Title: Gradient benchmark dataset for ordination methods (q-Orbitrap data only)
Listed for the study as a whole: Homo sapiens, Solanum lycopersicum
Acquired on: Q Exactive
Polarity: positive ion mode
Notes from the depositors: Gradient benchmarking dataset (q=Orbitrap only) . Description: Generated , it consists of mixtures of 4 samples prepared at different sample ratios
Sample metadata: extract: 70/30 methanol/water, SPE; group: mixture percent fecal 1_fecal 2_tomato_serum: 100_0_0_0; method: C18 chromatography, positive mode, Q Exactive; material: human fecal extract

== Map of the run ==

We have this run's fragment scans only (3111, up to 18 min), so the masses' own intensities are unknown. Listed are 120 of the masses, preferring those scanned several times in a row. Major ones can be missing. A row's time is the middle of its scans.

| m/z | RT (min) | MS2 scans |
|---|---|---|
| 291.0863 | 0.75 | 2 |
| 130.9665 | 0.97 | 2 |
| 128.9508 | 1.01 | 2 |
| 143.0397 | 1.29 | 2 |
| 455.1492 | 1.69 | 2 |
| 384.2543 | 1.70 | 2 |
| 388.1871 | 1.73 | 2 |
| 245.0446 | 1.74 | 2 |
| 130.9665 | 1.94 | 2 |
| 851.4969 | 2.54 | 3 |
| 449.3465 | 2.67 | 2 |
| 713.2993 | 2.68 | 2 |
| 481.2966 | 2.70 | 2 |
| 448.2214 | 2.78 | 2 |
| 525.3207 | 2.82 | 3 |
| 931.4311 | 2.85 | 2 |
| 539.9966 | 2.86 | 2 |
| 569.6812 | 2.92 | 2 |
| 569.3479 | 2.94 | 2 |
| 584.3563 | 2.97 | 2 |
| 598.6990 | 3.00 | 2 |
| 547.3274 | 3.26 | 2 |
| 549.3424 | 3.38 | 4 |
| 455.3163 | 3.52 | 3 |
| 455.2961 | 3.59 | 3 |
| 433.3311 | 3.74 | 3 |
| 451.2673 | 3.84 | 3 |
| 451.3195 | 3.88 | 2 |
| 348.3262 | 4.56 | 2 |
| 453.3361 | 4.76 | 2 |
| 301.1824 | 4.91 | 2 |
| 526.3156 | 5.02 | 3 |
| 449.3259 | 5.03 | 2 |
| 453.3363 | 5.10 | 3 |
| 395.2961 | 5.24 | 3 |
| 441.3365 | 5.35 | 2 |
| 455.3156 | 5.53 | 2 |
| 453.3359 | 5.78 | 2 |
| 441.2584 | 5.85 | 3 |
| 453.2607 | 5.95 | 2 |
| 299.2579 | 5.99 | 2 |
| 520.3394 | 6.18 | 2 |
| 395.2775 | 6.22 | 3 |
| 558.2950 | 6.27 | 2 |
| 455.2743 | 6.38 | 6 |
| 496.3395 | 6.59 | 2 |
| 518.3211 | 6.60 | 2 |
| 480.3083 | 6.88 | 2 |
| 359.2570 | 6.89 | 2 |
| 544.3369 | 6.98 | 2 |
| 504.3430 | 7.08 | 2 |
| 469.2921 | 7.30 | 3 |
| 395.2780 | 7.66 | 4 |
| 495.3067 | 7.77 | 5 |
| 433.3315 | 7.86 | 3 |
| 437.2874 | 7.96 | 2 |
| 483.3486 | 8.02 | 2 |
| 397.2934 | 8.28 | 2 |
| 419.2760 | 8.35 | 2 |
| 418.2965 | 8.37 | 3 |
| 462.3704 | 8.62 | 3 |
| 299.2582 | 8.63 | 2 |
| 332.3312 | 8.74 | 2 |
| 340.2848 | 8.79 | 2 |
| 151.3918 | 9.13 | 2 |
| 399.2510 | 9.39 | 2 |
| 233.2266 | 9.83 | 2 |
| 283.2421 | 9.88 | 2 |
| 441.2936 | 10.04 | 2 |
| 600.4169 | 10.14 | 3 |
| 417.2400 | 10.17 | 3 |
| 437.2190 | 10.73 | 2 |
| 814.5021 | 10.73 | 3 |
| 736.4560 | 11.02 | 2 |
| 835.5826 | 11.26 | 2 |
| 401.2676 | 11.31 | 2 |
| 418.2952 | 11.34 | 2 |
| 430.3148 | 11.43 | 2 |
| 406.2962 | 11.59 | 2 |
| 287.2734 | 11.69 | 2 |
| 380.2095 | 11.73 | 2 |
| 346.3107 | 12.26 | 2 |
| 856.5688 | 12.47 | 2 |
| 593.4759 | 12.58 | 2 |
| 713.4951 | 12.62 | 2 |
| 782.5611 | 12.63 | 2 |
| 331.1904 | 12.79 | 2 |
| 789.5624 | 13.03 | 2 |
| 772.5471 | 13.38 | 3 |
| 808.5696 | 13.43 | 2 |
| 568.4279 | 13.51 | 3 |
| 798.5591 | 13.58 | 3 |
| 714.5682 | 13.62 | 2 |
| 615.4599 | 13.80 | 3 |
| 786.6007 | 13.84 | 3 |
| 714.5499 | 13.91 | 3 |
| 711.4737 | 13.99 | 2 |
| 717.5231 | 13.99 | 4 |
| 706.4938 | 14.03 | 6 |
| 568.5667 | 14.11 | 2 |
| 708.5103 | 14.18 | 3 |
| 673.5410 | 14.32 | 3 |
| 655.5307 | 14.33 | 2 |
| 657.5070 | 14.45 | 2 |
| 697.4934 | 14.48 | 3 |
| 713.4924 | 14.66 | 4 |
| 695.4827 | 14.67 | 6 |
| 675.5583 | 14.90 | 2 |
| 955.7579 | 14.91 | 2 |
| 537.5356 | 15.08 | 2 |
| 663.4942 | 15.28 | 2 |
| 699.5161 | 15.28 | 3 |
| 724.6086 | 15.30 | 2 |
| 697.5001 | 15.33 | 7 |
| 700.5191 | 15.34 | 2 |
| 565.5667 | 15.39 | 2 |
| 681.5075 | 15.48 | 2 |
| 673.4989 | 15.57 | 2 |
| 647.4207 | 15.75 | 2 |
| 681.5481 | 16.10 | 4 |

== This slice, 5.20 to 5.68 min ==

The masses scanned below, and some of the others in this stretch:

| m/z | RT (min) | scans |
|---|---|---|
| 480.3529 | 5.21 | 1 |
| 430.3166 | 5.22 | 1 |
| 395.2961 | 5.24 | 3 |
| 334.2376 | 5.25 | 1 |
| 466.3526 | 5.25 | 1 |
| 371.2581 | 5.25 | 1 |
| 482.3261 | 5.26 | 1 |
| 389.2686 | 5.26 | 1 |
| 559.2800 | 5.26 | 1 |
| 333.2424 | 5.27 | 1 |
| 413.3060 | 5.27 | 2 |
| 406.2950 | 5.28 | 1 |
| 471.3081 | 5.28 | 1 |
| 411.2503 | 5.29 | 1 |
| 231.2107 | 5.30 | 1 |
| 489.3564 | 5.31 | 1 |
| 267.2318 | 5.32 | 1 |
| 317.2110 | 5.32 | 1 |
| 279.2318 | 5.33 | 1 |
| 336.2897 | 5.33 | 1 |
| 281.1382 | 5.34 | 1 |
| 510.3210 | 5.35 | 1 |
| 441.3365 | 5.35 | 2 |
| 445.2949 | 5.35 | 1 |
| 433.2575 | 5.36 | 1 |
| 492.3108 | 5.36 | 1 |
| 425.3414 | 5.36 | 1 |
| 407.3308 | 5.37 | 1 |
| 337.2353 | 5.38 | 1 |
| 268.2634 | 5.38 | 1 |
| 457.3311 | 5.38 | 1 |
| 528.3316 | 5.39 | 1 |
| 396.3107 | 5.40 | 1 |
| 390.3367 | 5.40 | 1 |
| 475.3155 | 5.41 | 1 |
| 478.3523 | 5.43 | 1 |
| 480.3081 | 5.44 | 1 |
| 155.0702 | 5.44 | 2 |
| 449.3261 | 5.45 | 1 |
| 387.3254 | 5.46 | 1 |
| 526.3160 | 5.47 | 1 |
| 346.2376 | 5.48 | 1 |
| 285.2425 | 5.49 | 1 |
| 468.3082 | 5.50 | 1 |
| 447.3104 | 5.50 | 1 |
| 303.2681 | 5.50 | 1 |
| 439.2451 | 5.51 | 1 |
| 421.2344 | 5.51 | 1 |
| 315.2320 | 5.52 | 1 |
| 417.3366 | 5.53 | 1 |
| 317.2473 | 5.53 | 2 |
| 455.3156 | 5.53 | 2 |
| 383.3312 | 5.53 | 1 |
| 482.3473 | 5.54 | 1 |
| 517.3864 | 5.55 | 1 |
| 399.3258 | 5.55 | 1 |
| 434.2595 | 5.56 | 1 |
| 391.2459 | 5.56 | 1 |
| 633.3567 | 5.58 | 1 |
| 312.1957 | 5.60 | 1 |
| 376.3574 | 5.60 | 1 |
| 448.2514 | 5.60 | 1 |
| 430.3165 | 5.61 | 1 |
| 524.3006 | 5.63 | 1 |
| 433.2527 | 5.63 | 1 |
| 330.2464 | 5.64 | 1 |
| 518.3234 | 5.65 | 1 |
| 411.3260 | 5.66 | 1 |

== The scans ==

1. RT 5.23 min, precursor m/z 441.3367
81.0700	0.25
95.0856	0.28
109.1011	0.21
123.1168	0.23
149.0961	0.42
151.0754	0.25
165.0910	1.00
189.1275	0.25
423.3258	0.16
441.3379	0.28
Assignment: Composition C29H45O3+; not identified further. Estimated probability 1.00. Class: Prenol lipids.
Peak assignments: 81.0700 = C6H9+; 95.0856 = C7H11+; 109.1011 = C8H13+; 149.0961 = C10H13O+; 151.0754 = C9H11O2+; 165.0910 = C10H13O2+; 189.1275 = C13H17O+; 423.3258 = C29H43O2+ (loss of H2O); 441.3379 = precursor

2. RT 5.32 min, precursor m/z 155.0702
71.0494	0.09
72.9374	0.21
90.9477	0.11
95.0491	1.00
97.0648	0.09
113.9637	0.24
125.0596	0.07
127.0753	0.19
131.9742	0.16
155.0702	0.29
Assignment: Level 3: related to the [M+H]+ ion of 3,4-Dimethoxy-5-hydroxybenzaldehyde, COc1cc(C=O)cc(O)c1OC, with -CO (-27.9949 Da). That gives C8H10O3 ([M+H]+). The link is tentative.
Peak assignments: 95.0491 = C6H7O+ (loss of C2H4O2); 127.0753 = C7H11O2+ (loss of CO); 155.0702 = precursor

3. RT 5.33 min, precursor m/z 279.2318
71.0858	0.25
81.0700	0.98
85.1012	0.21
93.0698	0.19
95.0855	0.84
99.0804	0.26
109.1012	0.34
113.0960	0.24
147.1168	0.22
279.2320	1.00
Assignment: Probably FA 18:3, C18H30O2, as [M+H]+. Estimated probability 0.81.
Peak assignments: 71.0858 = C5H11+; 81.0700 = C6H9+; 85.1012 = C6H13+; 93.0698 = C7H9+; 95.0855 = C7H11+; 99.0804 = C6H11O+; 109.1012 = C8H13+; 113.0960 = C7H13O+; 147.1168 = C11H15+; 279.2320 = precursor

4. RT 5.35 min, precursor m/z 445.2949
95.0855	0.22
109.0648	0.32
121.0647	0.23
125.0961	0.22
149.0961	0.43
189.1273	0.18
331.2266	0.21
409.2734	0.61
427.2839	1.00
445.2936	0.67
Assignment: C27H41O5+; most likely C27H40O5 as [M+H]+. No structure assigned. Estimated probability 0.89.
Peak assignments: 95.0855 = C7H11+; 109.0648 = C7H9O+; 121.0647 = C8H9O+; 125.0961 = C8H13O+; 149.0961 = C10H13O+; 189.1273 = C13H17O+; 331.2266 = C21H31O3+; 409.2734 = C27H37O3+ (loss of 2 H2O); 427.2839 = C27H39O4+ (loss of H2O); 445.2936 = precursor
Candidates for C27H40O5 [M+H]+, with the chance of each: CC1CCC2(OC1)OC1CC3C4CCC5=CC(O)C(O)CC5(C)C4CC(=O)C3(C)C1C2C, p=0.19; CC1CCC2(OC1)OC1CC3C4CCC5CC(O)(O)CCC5(C)C4=CC(=O)C3(C)C1C2C, p=0.05; other, p=0.76

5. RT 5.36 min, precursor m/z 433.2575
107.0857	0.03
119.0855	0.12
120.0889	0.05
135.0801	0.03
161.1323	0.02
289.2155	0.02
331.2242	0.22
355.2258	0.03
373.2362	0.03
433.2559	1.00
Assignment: Losses from the precursor: C2H4O2 to 373.2362. Low-mass fragments fit 161.1323 C12H17+, 135.0801 C9H11O+, 119.0855 C9H11+, 107.0857 C8H11+. Formula: undetermined. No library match.

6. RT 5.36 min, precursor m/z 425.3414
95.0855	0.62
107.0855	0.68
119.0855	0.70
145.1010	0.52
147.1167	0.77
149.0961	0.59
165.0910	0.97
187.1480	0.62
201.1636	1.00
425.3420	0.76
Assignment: Composition C29H45O2+; not identified further. Estimated probability 0.99. Class: Prenol lipids.
Peak assignments: 95.0855 = C7H11+; 107.0855 = C8H11+; 119.0855 = C9H11+; 145.1010 = C11H13+; 147.1167 = C11H15+; 149.0961 = C10H13O+; 165.0910 = C10H13O2+; 187.1480 = C14H19+; 201.1636 = C15H21+; 425.3420 = precursor

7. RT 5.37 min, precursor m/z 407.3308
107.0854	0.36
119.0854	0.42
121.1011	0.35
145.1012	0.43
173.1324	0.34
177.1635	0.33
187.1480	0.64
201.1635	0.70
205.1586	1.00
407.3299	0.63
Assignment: Composition C29H43O+; not identified further. Estimated probability 0.97.
Peak assignments: 107.0854 = C8H11+; 119.0854 = C9H11+; 145.1012 = C11H13+; 173.1324 = C13H17+; 177.1635 = C13H21+; 187.1480 = C14H19+; 201.1635 = C15H21+; 205.1586 = C14H21O+; 407.3299 = precursor

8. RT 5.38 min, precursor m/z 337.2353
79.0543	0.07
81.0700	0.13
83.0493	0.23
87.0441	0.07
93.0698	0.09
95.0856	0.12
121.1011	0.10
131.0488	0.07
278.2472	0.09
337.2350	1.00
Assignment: Ion formula probably C18H34NaO4+. Another ion of the same compound would help confirm this. Estimated probability 0.80.
Peak assignments: 79.0543 = C6H7+; 81.0700 = C6H9+; 83.0493 = C5H7O+; 87.0441 = C4H7O2+; 93.0698 = C7H9+; 95.0856 = C7H11+; 337.2350 = precursor

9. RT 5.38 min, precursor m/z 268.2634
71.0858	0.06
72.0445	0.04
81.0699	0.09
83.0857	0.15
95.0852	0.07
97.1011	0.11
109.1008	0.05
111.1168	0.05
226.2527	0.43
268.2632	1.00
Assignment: C17H34NO+; most likely C17H33NO as [M+H]+. No structure assigned. Estimated probability 0.82.
Peak assignments: 71.0858 = C5H11+; 72.0445 = C3H6NO+; 81.0699 = C6H9+; 83.0857 = C6H11+; 95.0852 = C7H11+; 97.1011 = C7H13+; 109.1008 = C8H13+; 111.1168 = C8H15+; 226.2527 = C15H32N+ (loss of C2H2O); 268.2632 = precursor

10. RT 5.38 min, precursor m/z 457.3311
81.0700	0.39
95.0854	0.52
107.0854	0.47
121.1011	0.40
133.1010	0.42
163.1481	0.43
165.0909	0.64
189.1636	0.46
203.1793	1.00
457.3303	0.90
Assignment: Level 3: related to the [M+H]+ ion of 3-Hydroxy-11-ursen-28,13-olide, CC1CCC23CCC4(C)C5(C)CCC6C(C)(C)C(O)CCC6(C)C5C=CC4(OC2=O)C3C1C, with +O -CH2 (+1.9793 Da). That gives C29H44O4 ([M+H]+). The link is tentative.
Peak assignments: 81.0700 = C6H9+; 95.0854 = C7H11+; 107.0854 = C8H11+; 163.1481 = C12H19+; 189.1636 = C14H21+; 203.1793 = C15H23+; 457.3303 = precursor

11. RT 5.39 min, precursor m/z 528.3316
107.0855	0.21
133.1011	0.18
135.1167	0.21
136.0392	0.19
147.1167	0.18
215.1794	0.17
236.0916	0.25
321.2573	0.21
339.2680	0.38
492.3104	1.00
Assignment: C31H46NO6+; most likely C31H45NO6 as [M+H]+. No structure assigned. Estimated probability 0.89. Class: Steroids and steroid derivatives.
Peak assignments: 107.0855 = C8H11+; 136.0392 = C7H6NO2+; 147.1167 = C11H15+; 215.1794 = C16H23+; 236.0916 = C12H14NO4+; 321.2573 = C24H33+; 339.2680 = C24H35O+; 492.3104 = C31H42NO4+ (loss of 2 H2O)
Candidates for C31H45NO6 [M+H]+, with the chance of each: CC(CCC(=O)Nc1ccc(O)c(C(=O)O)c1)C1CCC2C3CCC4CC(O)CCC4(C)C3CC(O)C12C (in silico), p=0.15; CC(CCC(=O)Nc1ccc(O)c(C(=O)O)c1)C1CCC2C3C(O)CC4CC(O)CCC4(C)C3CCC12C, p=0.06; other, p=0.79

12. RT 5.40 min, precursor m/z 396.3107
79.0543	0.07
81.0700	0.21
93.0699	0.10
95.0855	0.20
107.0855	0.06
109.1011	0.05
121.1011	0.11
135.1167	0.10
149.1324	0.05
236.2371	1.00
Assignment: Composition C23H42NO4+; not identified further. Estimated probability 0.94. Class: Fatty Acyls.
Peak assignments: 79.0543 = C6H7+; 81.0700 = C6H9+; 93.0699 = C7H9+; 95.0855 = C7H11+; 107.0855 = C8H11+; 109.1011 = C8H13+; 149.1324 = C11H17+; 236.2371 = C16H30N+

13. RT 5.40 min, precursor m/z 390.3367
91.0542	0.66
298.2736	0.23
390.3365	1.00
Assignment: C25H44NO2+; most likely C25H44NO2 as [M]+. No structure assigned. Estimated probability 0.85. Class: Benzene and substituted derivatives.
Peak assignments: 91.0542 = C7H7+; 298.2736 = C18H36NO2+ (loss of C7H8); 390.3365 = precursor
Candidates for C25H44NO2 [M]+, with the chance of each: C[N+](C)(CCCCCCCCCCCCCCCC(=O)O)Cc1ccccc1 (in silico), p=0.14; other, p=0.86

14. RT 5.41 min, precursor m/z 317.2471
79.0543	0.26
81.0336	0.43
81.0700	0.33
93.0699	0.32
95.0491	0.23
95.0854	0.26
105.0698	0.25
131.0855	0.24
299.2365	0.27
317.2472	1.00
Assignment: Composition C21H33O2+; not identified further. Estimated probability 0.96.
Peak assignments: 79.0543 = C6H7+; 81.0336 = C5H5O+; 81.0700 = C6H9+; 93.0699 = C7H9+; 95.0491 = C6H7O+; 95.0854 = C7H11+; 105.0698 = C8H9+; 131.0855 = C10H11+; 299.2365 = C21H31O+ (loss of H2O); 317.2472 = precursor

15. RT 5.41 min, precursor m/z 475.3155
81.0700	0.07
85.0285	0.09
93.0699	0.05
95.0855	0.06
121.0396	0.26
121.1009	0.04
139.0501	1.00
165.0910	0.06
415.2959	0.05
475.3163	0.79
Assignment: Low-mass fragments fit 165.0910 C10H13O2+, 139.0501 C6H7N2O2+, 95.0855 C7H11+, 85.0285 C4H5O2+, 81.0700 C6H9+. Formula candidates: C27H43N2O5+, score 0.15. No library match.

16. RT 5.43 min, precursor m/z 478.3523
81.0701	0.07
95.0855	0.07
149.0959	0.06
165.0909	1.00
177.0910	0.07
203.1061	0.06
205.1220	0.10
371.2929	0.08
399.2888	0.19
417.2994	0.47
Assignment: Composition C28H48NO5+; not identified further. Estimated probability 0.93.
Peak assignments: 81.0701 = C6H9+; 95.0855 = C7H11+; 149.0959 = C10H13O+; 165.0909 = C10H13O2+; 177.0910 = C11H13O2+; 203.1061 = C13H15O2+; 205.1220 = C13H17O2+; 399.2888 = C26H39O3+; 417.2994 = C26H41O4+ (loss of C2H7NO)

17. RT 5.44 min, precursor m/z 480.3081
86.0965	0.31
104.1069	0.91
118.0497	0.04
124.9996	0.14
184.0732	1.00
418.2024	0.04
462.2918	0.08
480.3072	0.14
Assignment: LPC 15:1, C23H46NO7P, [M+H]+; lysophosphatidylcholine by its class-specific fragments. The chain is known only by its carbons and double bonds.
Peak assignments: 86.0965 = C5H12N+; 104.1069 = C5H14NO+; 118.0497 = C4H8NO3+; 124.9996 = C2H6O4P+; 184.0732 = C5H15NO4P+; 480.3072 = precursor

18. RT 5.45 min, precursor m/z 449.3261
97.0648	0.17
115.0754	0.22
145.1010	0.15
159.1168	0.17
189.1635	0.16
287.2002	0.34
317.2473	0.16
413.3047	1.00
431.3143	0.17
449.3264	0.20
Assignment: Composition C27H45O5+; not identified further. Estimated probability 1.00.
Peak assignments: 97.0648 = C6H9O+; 115.0754 = C6H11O2+; 145.1010 = C11H13+; 159.1168 = C12H15+; 189.1635 = C14H21+; 287.2002 = C19H27O2+; 317.2473 = C21H33O2+; 413.3047 = C27H41O3+ (loss of 2 H2O); 431.3143 = C27H43O4+ (loss of H2O); 449.3264 = precursor

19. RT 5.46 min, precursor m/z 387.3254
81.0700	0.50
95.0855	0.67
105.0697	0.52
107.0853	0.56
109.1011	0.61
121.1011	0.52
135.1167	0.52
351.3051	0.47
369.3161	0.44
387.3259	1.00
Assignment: Composition C26H43O2+; not identified further. Estimated probability 0.99. Class: Steroids and steroid derivatives.
Peak assignments: 81.0700 = C6H9+; 95.0855 = C7H11+; 105.0697 = C8H9+; 107.0853 = C8H11+; 109.1011 = C8H13+; 351.3051 = C26H39+ (loss of 2 H2O); 369.3161 = C26H41O+ (loss of H2O); 387.3259 = precursor

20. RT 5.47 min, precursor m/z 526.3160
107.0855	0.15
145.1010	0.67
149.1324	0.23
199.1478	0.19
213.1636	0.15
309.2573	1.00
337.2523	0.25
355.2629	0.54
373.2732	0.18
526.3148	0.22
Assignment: Ion formula probably C31H44NO6+. Another ion of the same compound would help confirm this. Estimated probability 0.65.
Peak assignments: 107.0855 = C8H11+; 145.1010 = C11H13+; 149.1324 = C11H17+; 199.1478 = C15H19+; 213.1636 = C16H21+; 309.2573 = C23H33+; 337.2523 = C24H33O+; 355.2629 = C24H35O2+; 373.2732 = C24H37O3+; 526.3148 = precursor

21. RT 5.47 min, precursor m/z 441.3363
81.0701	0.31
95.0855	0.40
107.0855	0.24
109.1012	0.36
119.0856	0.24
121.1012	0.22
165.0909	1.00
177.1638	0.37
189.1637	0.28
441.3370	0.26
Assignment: [M+H]+ of C29H44O3; best candidate, uncertain: Vatiquinone, CC(C)=CCCC(C)=CCCC(C)=CCCC(C)(O)CCC1=C(C)C(=O)C(C)=C(C)C1=O. Estimated probability 0.53.
Peak assignments: 81.0701 = C6H9+; 95.0855 = C7H11+; 107.0855 = C8H11+; 109.1012 = C8H13+; 119.0856 = C9H11+; 165.0909 = C10H13O2+; 177.1638 = C13H21+; 189.1637 = C14H21+; 441.3370 = precursor
Candidates for C29H44O3 [M+H]+, with the chance of each: Vatiquinone, CC(C)=CCCC(C)=CCCC(C)=CCCC(C)(O)CCC1=C(C)C(=O)C(C)=C(C)C1=O, p=0.53; 13'-hydroxy-alpha-tocotrienol, CC(=CCCC(C)=CCCC(C)=CCCC1(C)CCc2c(C)c(O)c(C)c(C)c2O1)CO, p=0.19; CC(=CCCC(C)=CCCC(C)CCc1c(C)c(O)c(C)c(C)c1O)CCC=C1COC1, p=0.04; other, p=0.24

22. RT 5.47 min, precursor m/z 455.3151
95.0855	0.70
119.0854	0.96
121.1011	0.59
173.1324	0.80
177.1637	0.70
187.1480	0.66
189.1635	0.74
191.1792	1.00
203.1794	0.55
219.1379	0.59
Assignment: Composition C29H43O4+; not identified further. Estimated probability 1.00.
Peak assignments: 95.0855 = C7H11+; 119.0854 = C9H11+; 173.1324 = C13H17+; 177.1637 = C13H21+; 187.1480 = C14H19+; 189.1635 = C14H21+; 191.1792 = C14H23+; 203.1794 = C15H23+; 219.1379 = C14H19O2+

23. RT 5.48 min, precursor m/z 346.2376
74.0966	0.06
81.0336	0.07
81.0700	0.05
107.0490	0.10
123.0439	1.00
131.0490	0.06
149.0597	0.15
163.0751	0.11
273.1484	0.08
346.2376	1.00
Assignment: Composition C21H32NO3+; not identified further. Estimated probability 1.00. Class: Phenols.
Peak assignments: 74.0966 = C4H12N+; 81.0336 = C5H5O+; 81.0700 = C6H9+; 107.0490 = C7H7O+; 123.0439 = C7H7O2+; 131.0490 = C9H7O+; 149.0597 = C9H9O2+; 163.0751 = C10H11O2+; 273.1484 = C17H21O3+ (loss of C4H11N); 346.2376 = precursor

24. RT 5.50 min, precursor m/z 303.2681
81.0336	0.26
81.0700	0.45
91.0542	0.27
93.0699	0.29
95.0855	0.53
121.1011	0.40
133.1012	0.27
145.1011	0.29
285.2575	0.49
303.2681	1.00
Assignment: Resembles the [M+H-H2O]+ spectrum of FA 18:3 (m/z 261.2213); the precursor differs by +C3H6. That gives C21H35O+. Probably C3H6 more (longer chain); the site is not known.
Peak assignments: 81.0700 = C6H9+; 91.0542 = C7H7+; 93.0699 = C7H9+; 95.0855 = C7H11+; 145.1011 = C11H13+; 285.2575 = C21H33+ (loss of H2O); 303.2681 = precursor

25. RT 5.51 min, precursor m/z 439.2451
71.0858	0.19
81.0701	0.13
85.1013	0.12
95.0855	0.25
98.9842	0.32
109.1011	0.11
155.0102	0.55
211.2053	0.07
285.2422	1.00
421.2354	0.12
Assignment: Composition C20H40O8P+; not identified further. Estimated probability 0.97. Class: Glycerophospholipids.
Peak assignments: 71.0858 = C5H11+; 81.0701 = C6H9+; 85.1013 = C6H13+; 95.0855 = C7H11+; 98.9842 = H4O4P+; 109.1011 = C8H13+; 155.0102 = C3H8O5P+; 211.2053 = C14H27O+; 285.2422 = C17H33O3+; 421.2354 = C20H38O7P+ (loss of H2O)

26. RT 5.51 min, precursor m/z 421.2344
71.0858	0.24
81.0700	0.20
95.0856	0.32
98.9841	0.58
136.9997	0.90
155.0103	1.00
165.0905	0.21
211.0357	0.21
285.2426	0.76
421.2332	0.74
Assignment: Probably LPG 14:0, C20H41O9P, as [M+H-2H2O]+. Estimated probability 0.73.
Peak assignments: 71.0858 = C5H11+; 81.0700 = C6H9+; 95.0856 = C7H11+; 98.9841 = H4O4P+; 136.9997 = C3H6O4P+; 155.0103 = C3H8O5P+; 165.0905 = C10H13O2+; 211.0357 = C6H12O6P+; 285.2426 = C17H33O3+; 421.2332 = precursor

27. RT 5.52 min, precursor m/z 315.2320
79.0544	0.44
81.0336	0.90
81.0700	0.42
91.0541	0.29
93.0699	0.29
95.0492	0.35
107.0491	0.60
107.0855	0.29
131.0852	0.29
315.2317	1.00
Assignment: Composition C21H31O2+; not identified further. Possibly formed in the source. Estimated probability 0.98.
Peak assignments: 79.0544 = C6H7+; 81.0336 = C5H5O+; 81.0700 = C6H9+; 91.0541 = C7H7+; 93.0699 = C7H9+; 95.0492 = C6H7O+; 107.0491 = C7H7O+; 107.0855 = C8H11+; 131.0852 = C10H11+; 315.2317 = precursor

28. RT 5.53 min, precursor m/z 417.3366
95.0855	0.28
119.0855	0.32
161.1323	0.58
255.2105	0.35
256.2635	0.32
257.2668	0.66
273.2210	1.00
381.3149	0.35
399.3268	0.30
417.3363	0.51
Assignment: Likely Tigogenin, CC1CCC2(OC1)OC1CC3C4CCC5CC(O)CCC5(C)C4CCC3(C)C1C2C or a close isomer (C27H44O3, [M+H]+). Estimated probability 0.82. Class: Prenol lipids.
Peak assignments: 95.0855 = C7H11+; 119.0855 = C9H11+; 161.1323 = C12H17+; 255.2105 = C19H27+; 273.2210 = C19H29O+; 381.3149 = C27H41O+ (loss of 2 H2O); 399.3268 = C27H43O2+ (loss of H2O); 417.3363 = precursor
Candidates for C27H44O3 [M+H]+, with the chance of each: Tigogenin, CC1CCC2(OC1)OC1CC3C4CCC5CC(O)CCC5(C)C4CCC3(C)C1C2C, p=0.19; CC1CCC2(OC1)OC1CC3C4CCC5CCC(O)CC5(C)C4CCC3(C)C1C2C, p=0.09; Spirostan-23-ol, CC1COC2(OC3CC4C5CCC6CCCCC6(C)C5CCC4(C)C3C2C)C(O)C1, p=0.05; CC1CCC2(OC1)OC1CC3C4CCC5CCCCC5(C)C4CC(O)C3(C)C1C2C, p=0.05; other, p=0.62

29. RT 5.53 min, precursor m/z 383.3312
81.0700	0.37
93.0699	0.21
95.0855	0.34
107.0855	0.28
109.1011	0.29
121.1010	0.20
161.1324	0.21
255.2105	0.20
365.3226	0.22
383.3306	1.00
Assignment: Composition C27H43O+; not identified further. Estimated probability 0.99. Class: Steroids and steroid derivatives.
Peak assignments: 81.0700 = C6H9+; 93.0699 = C7H9+; 95.0855 = C7H11+; 107.0855 = C8H11+; 109.1011 = C8H13+; 161.1324 = C12H17+; 255.2105 = C19H27+; 383.3306 = precursor

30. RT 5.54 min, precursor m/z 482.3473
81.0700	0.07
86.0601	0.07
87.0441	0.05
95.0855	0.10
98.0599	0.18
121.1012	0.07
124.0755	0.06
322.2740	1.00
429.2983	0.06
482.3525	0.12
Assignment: Formula candidates: C27H48NO6+, score 0.80. Assuming C27H48NO6+: fragment formulas: 429.2983 C27H41O4+, 322.2740 C20H36NO2+, 124.0755 C7H10NO+, 98.0599 C5H8NO+, 95.0855 C7H11+, 87.0441 C4H7O2+, 86.0601 C4H8NO+, 81.0700 C6H9+. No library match.

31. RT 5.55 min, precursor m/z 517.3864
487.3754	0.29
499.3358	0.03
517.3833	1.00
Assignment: Losses from the precursor: CH2O to 487.3754. Formula candidates: C30H54NaO5+, score 0.12. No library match.

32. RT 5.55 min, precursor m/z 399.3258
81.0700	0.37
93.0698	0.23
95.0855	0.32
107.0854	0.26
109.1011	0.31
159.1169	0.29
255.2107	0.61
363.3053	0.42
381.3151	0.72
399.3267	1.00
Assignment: Formula only (level 4): ion C27H43O2+; adduct uncertain.
Peak assignments: 81.0700 = C6H9+; 93.0698 = C7H9+; 95.0855 = C7H11+; 107.0854 = C8H11+; 109.1011 = C8H13+; 159.1169 = C12H15+; 255.2107 = C19H27+; 363.3053 = C27H39+ (loss of 2 H2O); 381.3151 = C27H41O+ (loss of H2O); 399.3267 = precursor

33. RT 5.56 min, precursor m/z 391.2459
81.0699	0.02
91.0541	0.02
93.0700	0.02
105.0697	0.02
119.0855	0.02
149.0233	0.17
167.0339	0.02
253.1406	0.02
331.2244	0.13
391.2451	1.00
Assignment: C21H36NaO5+; most likely C21H36O5 as [M+Na]+. No structure assigned. Estimated probability 0.84.
Peak assignments: 81.0699 = C6H9+; 91.0541 = C7H7+; 93.0700 = C7H9+; 105.0697 = C8H9+; 119.0855 = C9H11+; 149.0233 = C8H5O3+; 167.0339 = C8H7O4+; 253.1406 = C12H22NaO4+; 331.2244 = C19H32NaO3+ (loss of C2H4O2); 391.2451 = precursor

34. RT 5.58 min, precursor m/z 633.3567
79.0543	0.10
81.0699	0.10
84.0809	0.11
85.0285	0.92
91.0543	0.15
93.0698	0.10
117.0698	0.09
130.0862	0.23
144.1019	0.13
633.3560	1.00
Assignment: Low-mass fragments fit 144.1019 C7H14NO2+, 130.0862 C6H12NO2+, 117.0698 C9H9+, 93.0698 C7H9+, 91.0543 C7H7+, 85.0285 C4H5O2+, 84.0809 C5H10N+, 81.0699 C6H9+, 79.0543 C6H7+. Often a marker: 91.0543 (benzyl or tropylium); isomers are possible. Formula candidates: C34H53N2O7S+, score 0.42. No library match.

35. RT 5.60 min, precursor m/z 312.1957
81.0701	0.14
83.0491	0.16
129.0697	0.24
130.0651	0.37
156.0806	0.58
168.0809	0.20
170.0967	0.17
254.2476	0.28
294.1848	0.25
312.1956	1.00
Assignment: Composition C20H26NO2+; not identified further. Estimated probability 0.99.
Peak assignments: 81.0701 = C6H9+; 83.0491 = C5H7O+; 129.0697 = C10H9+; 130.0651 = C9H8N+; 156.0806 = C11H10N+; 168.0809 = C12H10N+; 170.0967 = C12H12N+; 294.1848 = C20H24NO+ (loss of H2O); 312.1956 = precursor

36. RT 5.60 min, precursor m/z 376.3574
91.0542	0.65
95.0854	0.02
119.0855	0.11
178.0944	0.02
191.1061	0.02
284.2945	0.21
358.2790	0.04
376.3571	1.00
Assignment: Composition C25H46NO+; not identified further. Estimated probability 0.92. Class: Benzene and substituted derivatives.
Peak assignments: 91.0542 = C7H7+; 119.0855 = C9H11+; 284.2945 = C18H38NO+ (loss of C7H8); 376.3571 = precursor

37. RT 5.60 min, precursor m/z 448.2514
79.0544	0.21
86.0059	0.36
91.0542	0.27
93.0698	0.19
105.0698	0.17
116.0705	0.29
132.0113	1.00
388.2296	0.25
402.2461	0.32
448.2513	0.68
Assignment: C25H38NO4S+ fits the precursor's mass; [M+H]+ of C25H37NO4S. Structure not assigned.
Peak assignments: 79.0544 = C6H7+; 86.0059 = C3H4NS+; 91.0542 = C7H7+; 93.0698 = C7H9+; 105.0698 = C8H9+; 116.0705 = C5H10NO2+; 132.0113 = C4H6NO2S+; 388.2296 = C23H34NO2S+ (loss of C2H4O2); 402.2461 = C24H36NO2S+ (loss of CH2O2); 448.2513 = precursor

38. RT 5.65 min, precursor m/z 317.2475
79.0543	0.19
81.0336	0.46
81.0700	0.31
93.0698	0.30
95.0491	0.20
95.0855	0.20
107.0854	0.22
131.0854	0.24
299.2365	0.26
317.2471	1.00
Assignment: Composition C21H33O2+; not identified further. Estimated probability 0.99.
Peak assignments: 79.0543 = C6H7+; 81.0336 = C5H5O+; 81.0700 = C6H9+; 93.0698 = C7H9+; 95.0491 = C6H7O+; 95.0855 = C7H11+; 107.0854 = C8H11+; 131.0854 = C10H11+; 299.2365 = C21H31O+ (loss of H2O); 317.2471 = precursor

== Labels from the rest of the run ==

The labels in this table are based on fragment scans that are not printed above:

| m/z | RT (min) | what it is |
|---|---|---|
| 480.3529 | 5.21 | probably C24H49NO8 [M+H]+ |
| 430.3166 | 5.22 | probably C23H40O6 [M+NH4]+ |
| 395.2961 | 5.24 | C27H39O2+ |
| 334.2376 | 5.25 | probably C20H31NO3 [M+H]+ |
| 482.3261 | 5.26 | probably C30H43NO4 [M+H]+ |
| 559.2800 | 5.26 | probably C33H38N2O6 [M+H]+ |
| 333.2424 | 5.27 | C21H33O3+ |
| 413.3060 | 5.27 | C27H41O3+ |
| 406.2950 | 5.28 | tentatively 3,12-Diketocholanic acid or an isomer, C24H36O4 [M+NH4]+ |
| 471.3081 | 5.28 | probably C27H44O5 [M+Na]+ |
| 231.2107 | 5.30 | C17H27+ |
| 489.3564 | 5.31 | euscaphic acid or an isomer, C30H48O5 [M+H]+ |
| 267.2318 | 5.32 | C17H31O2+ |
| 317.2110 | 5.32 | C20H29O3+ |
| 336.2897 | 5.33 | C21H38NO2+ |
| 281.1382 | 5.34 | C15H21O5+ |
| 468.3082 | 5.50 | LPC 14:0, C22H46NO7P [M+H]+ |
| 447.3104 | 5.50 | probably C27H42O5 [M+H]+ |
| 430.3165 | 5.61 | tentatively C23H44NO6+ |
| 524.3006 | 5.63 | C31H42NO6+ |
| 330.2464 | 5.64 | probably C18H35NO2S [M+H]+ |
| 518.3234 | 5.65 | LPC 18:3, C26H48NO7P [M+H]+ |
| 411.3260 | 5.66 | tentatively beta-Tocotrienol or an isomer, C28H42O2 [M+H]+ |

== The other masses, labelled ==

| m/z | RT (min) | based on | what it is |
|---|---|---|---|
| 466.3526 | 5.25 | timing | probably [M+NH4]+ of the molecule that gives 471.3081 (C27H44O5) |
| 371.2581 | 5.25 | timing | probably [M+H-H2O]+ of the molecule that gives 406.2950 (tentatively 3,12-Diketocholanic acid or an isomer) |
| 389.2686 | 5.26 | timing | probably [M+H]+ of the molecule that gives 406.2950 (tentatively 3,12-Diketocholanic acid or an isomer) |
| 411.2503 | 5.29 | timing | probably [M+Na]+ of the molecule that gives 406.2950 (tentatively 3,12-Diketocholanic acid or an isomer) |
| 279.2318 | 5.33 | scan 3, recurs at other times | likely FA 18:3, C18H30O2 [M+H]+ (perhaps background, or a peak's tail) |
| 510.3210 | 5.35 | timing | probably [M+H-H2O]+ of the molecule that gives 528.3316 (C31H45NO6) |
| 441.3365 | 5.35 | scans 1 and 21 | tentatively Vatiquinone, C29H44O3 [M+H]+ |
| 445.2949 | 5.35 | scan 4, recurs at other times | probably C27H40O5 [M+H]+ (perhaps background, or a peak's tail) |
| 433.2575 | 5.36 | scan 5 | unassigned |
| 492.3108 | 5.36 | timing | probably [M+H-2H2O]+ of the molecule that gives 528.3316 (C31H45NO6) |
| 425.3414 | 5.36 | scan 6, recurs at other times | C29H45O2+ (perhaps background, or a peak's tail) |
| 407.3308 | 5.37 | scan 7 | C29H43O+ |
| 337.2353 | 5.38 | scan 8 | tentatively C18H34NaO4+ |
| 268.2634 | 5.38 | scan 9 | probably C17H33NO [M+H]+ |
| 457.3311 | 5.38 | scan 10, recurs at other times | probably C29H44O4 [M+H]+ (perhaps background, or a peak's tail) |
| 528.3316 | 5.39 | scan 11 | probably C31H45NO6 [M+H]+ |
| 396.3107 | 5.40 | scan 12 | C23H42NO4+ |
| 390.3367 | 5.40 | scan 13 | probably C25H44NO2 [M]+ |
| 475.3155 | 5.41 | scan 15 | unassigned |
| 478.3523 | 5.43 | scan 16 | C28H48NO5+ |
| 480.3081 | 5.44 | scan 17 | LPC 15:1, C23H46NO7P [M+H]+ |
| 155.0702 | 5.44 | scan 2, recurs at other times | probably C8H10O3 [M+H]+ (perhaps background, or a peak's tail) |
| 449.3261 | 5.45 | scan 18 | C27H45O5+ |
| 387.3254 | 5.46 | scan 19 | C26H43O2+ |
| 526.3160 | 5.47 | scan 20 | tentatively C31H44NO6+ |
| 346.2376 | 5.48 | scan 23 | C21H32NO3+ |
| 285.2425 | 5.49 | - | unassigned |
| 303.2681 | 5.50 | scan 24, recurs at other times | C21H35O+ (perhaps background, or a peak's tail) |
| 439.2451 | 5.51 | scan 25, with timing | probably [M+H-H2O]+ of the molecule that gives 421.2344 (likely LPG 14:0) |
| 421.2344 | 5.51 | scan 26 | likely LPG 14:0, C20H41O9P [M+H-2H2O]+ |
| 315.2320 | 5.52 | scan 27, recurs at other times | C21H31O2+ (perhaps background, or a peak's tail) |
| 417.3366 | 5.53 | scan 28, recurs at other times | likely Tigogenin or an isomer, C27H44O3 [M+H]+ (perhaps background, or a peak's tail) |
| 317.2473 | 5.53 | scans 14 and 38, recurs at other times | C21H33O2+ (perhaps background, or a peak's tail) |
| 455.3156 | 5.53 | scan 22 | C29H43O4+ |
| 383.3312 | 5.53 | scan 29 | C27H43O+ |
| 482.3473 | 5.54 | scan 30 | unassigned |
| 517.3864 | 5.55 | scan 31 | unassigned |
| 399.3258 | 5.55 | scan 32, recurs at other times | C27H43O2+ (perhaps background, or a peak's tail) |
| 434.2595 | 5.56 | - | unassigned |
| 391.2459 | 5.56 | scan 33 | probably C21H36O5 [M+Na]+ |
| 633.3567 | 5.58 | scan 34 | unassigned |
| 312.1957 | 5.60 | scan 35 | C20H26NO2+ |
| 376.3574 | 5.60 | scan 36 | C25H46NO+ |
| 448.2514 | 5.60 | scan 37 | probably C25H37NO4S [M+H]+ |
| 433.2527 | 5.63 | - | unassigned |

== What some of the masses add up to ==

- At 5.28 min, 4 masses probably come from one molecule, tentatively 3,12-Diketocholanic acid or an isomer (C24H36O4): 406.2950 [M+NH4]+, 389.2686 [M+H]+, 411.2503 [M+Na]+ and 371.2581 [M+H-H2O]+.
- At 5.28 min, 2 masses probably come from one molecule, C27H44O5: 471.3081 [M+Na]+ and 466.3526 [M+NH4]+.
- At 5.39 min, 3 masses probably come from one molecule, C31H45NO6: 528.3316 [M+H]+, 510.3210 [M+H-H2O]+ and 492.3108 [M+H-2H2O]+.
- At 5.51 min, 2 masses probably come from one molecule, likely LPG 14:0 (C20H41O9P): 421.2344 [M+H-2H2O]+ and 439.2451 [M+H-H2O]+.